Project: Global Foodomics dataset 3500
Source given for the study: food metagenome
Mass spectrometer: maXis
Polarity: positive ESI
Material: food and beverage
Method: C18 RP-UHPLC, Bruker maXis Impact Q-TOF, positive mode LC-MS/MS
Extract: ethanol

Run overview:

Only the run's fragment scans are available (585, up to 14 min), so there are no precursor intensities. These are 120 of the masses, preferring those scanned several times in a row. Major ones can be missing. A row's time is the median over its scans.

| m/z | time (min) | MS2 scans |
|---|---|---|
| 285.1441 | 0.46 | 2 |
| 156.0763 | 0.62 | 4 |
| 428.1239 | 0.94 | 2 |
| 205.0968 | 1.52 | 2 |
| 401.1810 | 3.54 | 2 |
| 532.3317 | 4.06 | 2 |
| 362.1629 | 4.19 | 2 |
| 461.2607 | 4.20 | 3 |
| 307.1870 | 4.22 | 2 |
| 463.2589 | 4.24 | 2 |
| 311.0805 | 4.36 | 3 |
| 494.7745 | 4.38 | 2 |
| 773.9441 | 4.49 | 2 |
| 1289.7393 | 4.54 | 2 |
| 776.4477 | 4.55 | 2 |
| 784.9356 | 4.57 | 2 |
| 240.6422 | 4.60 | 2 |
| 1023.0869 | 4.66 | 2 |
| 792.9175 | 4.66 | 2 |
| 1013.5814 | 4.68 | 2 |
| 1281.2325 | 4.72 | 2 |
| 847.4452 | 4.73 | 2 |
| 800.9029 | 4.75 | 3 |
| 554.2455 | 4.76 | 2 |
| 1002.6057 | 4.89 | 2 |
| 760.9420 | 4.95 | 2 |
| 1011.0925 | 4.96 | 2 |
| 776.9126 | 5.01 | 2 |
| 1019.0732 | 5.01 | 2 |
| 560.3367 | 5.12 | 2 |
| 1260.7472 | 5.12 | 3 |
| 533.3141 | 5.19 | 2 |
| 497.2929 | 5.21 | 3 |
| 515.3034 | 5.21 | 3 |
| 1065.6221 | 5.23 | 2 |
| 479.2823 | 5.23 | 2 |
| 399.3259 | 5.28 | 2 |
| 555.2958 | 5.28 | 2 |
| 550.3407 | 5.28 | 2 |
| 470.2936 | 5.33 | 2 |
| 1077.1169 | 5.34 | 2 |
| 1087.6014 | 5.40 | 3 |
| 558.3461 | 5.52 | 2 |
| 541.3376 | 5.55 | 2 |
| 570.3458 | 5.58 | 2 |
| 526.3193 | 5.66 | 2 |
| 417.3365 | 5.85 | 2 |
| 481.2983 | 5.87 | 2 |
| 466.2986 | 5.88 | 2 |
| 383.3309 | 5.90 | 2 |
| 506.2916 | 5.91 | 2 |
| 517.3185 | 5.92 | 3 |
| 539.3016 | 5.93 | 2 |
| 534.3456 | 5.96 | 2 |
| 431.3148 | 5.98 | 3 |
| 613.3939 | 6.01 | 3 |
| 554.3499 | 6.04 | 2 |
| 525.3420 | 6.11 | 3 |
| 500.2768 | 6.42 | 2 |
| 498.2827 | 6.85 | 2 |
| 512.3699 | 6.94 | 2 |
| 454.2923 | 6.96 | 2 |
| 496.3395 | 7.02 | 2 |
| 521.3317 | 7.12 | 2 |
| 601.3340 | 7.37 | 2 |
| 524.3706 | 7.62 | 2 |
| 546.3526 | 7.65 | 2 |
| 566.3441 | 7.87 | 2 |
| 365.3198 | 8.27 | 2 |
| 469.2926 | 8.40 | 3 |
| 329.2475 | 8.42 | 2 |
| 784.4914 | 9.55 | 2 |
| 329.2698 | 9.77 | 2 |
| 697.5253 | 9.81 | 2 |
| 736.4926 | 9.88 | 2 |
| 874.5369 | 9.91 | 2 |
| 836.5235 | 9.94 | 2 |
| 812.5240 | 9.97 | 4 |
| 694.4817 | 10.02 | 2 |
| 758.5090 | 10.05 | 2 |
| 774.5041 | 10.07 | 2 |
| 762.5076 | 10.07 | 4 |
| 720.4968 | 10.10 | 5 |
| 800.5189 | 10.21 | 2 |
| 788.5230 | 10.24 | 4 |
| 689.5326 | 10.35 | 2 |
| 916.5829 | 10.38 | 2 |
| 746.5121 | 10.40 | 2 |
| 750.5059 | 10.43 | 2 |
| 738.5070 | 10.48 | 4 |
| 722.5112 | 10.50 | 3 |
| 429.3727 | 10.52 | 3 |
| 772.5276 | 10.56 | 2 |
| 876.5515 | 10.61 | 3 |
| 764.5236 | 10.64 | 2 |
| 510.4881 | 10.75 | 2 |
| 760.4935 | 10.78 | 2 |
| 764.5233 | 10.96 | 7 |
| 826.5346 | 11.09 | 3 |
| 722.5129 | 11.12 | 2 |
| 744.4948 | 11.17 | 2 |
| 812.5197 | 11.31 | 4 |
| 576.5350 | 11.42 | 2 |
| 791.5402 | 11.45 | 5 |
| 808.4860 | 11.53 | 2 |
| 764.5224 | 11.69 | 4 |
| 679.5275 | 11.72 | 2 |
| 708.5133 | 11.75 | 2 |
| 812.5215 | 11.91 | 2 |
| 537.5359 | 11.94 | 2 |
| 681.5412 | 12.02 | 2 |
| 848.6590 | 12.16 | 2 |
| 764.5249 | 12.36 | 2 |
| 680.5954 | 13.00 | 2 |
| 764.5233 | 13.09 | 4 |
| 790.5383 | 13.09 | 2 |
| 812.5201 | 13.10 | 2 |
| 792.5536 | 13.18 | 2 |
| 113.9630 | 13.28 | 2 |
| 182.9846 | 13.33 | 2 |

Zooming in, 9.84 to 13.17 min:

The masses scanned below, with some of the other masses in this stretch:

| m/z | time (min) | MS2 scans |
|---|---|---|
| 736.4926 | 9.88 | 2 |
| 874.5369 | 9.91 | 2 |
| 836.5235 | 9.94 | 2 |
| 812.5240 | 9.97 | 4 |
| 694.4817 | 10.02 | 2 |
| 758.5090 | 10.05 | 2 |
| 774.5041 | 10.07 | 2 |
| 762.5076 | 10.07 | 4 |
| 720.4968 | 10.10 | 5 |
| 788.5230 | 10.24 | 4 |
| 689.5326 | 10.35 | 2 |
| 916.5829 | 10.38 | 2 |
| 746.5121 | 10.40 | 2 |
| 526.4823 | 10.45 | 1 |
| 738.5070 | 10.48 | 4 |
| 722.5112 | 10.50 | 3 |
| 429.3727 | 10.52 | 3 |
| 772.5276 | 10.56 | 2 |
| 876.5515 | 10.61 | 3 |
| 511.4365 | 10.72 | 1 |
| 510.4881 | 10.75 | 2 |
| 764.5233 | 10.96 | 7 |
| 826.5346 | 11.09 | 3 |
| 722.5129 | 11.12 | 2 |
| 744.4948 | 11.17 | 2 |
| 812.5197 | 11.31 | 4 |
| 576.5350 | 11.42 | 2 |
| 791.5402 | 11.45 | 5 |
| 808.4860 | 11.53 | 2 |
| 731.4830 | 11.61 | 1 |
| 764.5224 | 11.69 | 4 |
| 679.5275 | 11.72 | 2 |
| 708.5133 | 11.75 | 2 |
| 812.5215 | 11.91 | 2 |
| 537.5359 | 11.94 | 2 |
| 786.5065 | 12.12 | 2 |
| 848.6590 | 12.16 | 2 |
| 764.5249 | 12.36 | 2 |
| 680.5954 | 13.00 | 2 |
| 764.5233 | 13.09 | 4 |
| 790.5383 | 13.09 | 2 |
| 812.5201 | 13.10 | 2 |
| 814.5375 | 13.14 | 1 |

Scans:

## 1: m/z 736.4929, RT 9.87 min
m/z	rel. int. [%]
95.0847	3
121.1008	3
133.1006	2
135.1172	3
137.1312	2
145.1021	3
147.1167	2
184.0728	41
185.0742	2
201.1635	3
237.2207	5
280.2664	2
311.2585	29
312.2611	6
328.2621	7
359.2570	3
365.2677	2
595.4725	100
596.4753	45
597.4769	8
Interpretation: Ion formula C41H71NO8P+; adduct and structure open. Likely class: Glycerophospholipids.
Peak formulas, by exact mass:
- 237.2207: C16H29O+
- 311.2585: C22H33N+•
- 328.2621: C22H34NO+
- 595.4725: C35H66NO4P+•

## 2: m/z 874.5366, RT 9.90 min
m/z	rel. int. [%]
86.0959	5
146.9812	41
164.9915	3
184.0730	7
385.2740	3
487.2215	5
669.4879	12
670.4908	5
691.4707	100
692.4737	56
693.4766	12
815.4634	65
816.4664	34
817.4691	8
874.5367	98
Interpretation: Lipid PC 42:11 (C50H78NO8P, [M+Na]+); chains and positions are not fixed.
Peak formulas, by exact mass:
- 86.0959: C5H12N+
- 146.9812: C2H5NaO4P+
- 691.4707: C47H63O4+
- 816.4664: C47H70NaO8P+•
- 874.5367: precursor

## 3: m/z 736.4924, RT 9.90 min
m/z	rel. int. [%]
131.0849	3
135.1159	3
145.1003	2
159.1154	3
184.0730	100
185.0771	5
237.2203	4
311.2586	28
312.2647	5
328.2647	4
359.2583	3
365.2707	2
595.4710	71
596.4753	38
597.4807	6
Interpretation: Ion formula C41H71NO8P+; adduct and structure open.
Peak formulas, by exact mass:
- 237.2203: C16H29O+
- 311.2586: C22H33N+•
- 595.4710: C39H63O4+

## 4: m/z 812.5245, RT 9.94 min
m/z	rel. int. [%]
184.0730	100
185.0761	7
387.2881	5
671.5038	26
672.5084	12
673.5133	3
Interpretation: Ion formula C47H75NO8P+; adduct and structure open.
Peak formulas, by exact mass:
- 387.2881: C25H39O3+
- 671.5038: C41H70NO4P+•

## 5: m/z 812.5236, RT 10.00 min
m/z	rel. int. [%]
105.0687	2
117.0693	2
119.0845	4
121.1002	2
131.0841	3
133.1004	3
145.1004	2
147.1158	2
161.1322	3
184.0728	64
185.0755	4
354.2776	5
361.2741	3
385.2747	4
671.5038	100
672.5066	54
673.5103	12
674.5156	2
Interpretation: Ion formula C47H75NO8P+; adduct and structure open. Likely class: Glycerophospholipids.
Peak formulas, by exact mass:
- 354.2776: C24H36NO+
- 671.5038: C41H70NO4P+•
- 672.5066: C41H71NO4P+

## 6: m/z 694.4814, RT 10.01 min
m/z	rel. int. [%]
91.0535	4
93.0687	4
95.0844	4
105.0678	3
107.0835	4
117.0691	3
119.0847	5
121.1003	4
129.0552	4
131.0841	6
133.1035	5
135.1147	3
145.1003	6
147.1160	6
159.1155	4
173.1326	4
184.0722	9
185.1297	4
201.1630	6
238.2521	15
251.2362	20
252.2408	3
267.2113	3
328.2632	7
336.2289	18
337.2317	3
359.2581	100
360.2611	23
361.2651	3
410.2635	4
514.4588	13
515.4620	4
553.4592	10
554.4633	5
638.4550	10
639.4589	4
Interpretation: Ion formula C39H69NO7P+; adduct and structure open.
Peak formulas, by exact mass:
- 91.0535: C7H7+
- 93.0687: C7H9+
- 119.0847: C9H11+
- 131.0841: C10H11+
- 145.1003: C11H13+
- 147.1160: C11H15+
- 159.1155: C12H15+
- 201.1630: C15H21+
- 238.2521: C16H32N+
- 251.2362: C17H31O+
- 328.2632: C22H34NO+
- 336.2289: C16H35NO4P+
- 359.2581: C23H35O3+
- 410.2635: C19H41NO6P+
- 514.4588: C34H60NO2+
- 553.4592: C37H61O3+

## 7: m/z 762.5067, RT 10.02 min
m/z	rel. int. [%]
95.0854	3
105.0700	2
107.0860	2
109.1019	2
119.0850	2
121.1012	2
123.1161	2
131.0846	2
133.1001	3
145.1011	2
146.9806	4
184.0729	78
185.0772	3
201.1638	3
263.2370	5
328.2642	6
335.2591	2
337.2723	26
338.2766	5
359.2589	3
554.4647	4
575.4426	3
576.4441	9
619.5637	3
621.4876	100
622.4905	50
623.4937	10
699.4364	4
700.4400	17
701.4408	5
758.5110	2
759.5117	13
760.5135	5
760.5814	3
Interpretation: Ion formula C43H73NO8P+; adduct and structure open. Likely class: Glycerophospholipids.
Peak formulas, by exact mass:
- 263.2370: C18H31O+
- 337.2723: C21H37O3+
- 621.4876: C41H65O4+
- 700.4400: C41H65O7P+•

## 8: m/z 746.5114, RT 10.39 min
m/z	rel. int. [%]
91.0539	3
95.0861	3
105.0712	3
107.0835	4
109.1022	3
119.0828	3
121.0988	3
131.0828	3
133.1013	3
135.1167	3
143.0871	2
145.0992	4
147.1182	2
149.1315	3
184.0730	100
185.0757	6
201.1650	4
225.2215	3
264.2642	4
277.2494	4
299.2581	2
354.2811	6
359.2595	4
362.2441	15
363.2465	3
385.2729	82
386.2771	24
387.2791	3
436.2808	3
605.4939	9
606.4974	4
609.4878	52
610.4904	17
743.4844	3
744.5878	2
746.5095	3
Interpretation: Best ion formula, uncertain: C43H73NO7P+. Likely class: Glycerophospholipids.
Peak formulas, by exact mass:
- 362.2441: C18H37NO4P+
- 385.2729: C25H37O3+
- 609.4878: C40H65O4+
- 746.5095: precursor

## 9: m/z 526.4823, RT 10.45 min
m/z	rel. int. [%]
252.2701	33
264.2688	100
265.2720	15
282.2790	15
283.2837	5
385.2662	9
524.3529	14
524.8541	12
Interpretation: Best ion formula, uncertain: C32H64NO4+. A better scan would help confirm this.

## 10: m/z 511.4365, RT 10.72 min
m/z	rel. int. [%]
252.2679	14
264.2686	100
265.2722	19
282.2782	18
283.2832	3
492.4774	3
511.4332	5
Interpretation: Candidate ion formulas, none certain: C32H55N4O+, score 0.17. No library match.

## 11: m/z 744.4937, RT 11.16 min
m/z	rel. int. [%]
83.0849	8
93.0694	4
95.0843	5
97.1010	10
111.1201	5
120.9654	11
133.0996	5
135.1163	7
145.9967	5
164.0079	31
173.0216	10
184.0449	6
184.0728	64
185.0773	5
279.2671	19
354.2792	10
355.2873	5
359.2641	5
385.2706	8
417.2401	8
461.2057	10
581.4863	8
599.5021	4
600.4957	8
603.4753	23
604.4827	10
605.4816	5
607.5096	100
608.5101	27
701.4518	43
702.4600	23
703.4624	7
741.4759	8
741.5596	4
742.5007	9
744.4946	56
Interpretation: Ion formula C41H72NNaO7P+; adduct and structure open.
Peak formulas, by exact mass:
- 83.0849: C6H11+
- 93.0694: C7H9+
- 95.0843: C7H11+
- 97.1010: C7H13+
- 133.0996: C10H13+
- 135.1163: C10H15+
- 145.9967: C2H6NNaO3P+
- 164.0079: C2H8NNaO4P+
- 279.2671: C19H35O+
- 354.2792: C24H36NO+
- 461.2057: C23H35NaO6P+
- 599.5021: C39H67O4+
- 603.4753: C37H66NO3P+•
- 701.4518: C39H67NaO7P+ (C2H5N lost)
- 744.4946: precursor

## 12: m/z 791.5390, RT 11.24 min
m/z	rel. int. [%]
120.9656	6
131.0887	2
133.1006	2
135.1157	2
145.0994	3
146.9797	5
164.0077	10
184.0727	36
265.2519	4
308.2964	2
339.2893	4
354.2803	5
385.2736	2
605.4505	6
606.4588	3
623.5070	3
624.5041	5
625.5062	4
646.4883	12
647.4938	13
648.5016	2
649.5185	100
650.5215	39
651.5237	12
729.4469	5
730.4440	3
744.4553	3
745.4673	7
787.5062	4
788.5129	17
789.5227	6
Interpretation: Best ion formula, uncertain: C45H77NO8P+. What was isolated is the M+1 isotope of that ion.

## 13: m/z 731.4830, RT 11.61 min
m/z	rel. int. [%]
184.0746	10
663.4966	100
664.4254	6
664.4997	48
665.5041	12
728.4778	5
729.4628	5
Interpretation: Best ion formula, uncertain: C37H73NaO10P+. Another ion of the same compound would help confirm this.

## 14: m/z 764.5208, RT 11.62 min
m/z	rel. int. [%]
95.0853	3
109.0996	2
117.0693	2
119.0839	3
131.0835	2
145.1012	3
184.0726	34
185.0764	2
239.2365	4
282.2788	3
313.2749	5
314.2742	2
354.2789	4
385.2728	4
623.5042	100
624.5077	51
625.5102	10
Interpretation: Ion formula C43H75NO8P+; adduct and structure open.

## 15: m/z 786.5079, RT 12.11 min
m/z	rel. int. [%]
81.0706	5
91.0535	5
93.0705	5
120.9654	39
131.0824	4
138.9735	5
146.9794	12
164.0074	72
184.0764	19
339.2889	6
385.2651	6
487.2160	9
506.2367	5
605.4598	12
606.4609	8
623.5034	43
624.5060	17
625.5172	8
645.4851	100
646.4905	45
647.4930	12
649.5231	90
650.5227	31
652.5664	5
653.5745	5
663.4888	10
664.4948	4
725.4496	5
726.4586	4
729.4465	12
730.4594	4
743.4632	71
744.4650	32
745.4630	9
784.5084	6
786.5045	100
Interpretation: Best ion formula, uncertain: C43H74NNaO8P+.

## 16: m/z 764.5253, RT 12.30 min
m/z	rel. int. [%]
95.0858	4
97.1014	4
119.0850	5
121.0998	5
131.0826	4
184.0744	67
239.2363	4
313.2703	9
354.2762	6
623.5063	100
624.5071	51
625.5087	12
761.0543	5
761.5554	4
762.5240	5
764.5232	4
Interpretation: Ion formula C43H75NO8P+; adduct and structure open.
Peak formulas, by exact mass:
- 97.1014: C7H13+
- 119.0850: C9H11+
- 121.0998: C9H13+
- 239.2363: C16H31O+
- 624.5071: C37H71NO4P+
- 764.5232: precursor

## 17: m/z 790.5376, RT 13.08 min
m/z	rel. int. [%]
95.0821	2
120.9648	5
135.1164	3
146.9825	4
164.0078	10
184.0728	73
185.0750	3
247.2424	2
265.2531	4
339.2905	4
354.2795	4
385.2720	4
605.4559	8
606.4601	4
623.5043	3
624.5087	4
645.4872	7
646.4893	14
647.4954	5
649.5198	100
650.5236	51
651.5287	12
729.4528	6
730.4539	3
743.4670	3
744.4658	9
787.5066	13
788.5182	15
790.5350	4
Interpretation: Ion formula C45H77NO8P+; adduct and structure open.

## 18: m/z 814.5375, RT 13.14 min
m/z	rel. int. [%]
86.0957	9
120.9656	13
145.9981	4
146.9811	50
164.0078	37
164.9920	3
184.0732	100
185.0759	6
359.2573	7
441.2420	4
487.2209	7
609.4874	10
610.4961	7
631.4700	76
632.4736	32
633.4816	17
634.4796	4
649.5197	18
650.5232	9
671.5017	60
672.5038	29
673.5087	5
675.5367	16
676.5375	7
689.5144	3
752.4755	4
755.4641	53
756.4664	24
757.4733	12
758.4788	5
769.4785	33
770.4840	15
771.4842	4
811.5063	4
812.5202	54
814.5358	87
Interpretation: Best ion formula, uncertain: C45H78NNaO8P+.
Peak formulas, by exact mass:
- 86.0957: C5H12N+
- 146.9811: C2H5NaO4P+
- 164.0078: C2H8NNaO4P+
- 359.2573: C23H35O3+
- 487.2209: C25H37NaO6P+
- 631.4700: C42H63O4+
- 671.5017: C41H70NO4P+•
- 757.4733: C42H71NaO8P+ (C3H7N lost)
- 814.5358: precursor

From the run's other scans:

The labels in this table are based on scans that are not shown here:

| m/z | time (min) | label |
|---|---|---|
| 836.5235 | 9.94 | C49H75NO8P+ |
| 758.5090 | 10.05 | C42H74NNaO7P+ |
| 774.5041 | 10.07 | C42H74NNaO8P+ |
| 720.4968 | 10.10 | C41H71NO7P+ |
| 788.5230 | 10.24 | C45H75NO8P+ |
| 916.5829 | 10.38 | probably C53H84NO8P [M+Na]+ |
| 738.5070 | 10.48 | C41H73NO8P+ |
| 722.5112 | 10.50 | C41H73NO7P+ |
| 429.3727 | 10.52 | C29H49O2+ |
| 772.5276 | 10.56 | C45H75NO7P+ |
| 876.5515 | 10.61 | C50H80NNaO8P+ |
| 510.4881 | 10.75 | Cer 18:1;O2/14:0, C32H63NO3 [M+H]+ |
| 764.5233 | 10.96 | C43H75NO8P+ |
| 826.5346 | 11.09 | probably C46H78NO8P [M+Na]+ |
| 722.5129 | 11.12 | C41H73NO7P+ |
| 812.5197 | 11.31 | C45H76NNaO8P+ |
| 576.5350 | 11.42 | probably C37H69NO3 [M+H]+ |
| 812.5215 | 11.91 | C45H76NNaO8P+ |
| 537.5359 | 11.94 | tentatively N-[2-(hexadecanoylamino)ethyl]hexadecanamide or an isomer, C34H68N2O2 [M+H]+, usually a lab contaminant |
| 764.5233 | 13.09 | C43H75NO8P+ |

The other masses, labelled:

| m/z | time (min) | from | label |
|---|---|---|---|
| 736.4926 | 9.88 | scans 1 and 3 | C41H71NO8P+ |
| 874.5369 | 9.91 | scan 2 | PC 42:11, C50H78NO8P [M+Na]+ |
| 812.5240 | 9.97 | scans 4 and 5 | C47H75NO8P+ |
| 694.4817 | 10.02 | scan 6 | C39H69NO7P+ |
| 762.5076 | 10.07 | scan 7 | C43H73NO8P+ |
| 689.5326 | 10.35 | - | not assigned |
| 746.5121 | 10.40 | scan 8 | tentatively C43H73NO7P+ |
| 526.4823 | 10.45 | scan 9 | tentatively C32H64NO4+ |
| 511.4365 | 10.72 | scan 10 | not assigned |
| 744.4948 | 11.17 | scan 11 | C41H72NNaO7P+ |
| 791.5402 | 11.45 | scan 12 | perhaps an isotope peak of C45H77NO8P+ |
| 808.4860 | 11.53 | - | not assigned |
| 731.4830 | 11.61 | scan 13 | tentatively C37H73NaO10P+ |
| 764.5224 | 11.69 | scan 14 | probably C43H75NO8P+ |
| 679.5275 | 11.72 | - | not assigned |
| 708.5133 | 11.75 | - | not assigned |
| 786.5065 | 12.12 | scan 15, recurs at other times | tentatively C43H74NNaO8P+ (perhaps background, or a peak's tail) |
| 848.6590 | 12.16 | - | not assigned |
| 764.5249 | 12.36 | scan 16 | C43H75NO8P+ |
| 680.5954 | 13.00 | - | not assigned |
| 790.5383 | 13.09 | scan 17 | probably C45H77NO8P+ |
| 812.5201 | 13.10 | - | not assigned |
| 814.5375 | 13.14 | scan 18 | tentatively C45H78NNaO8P+ |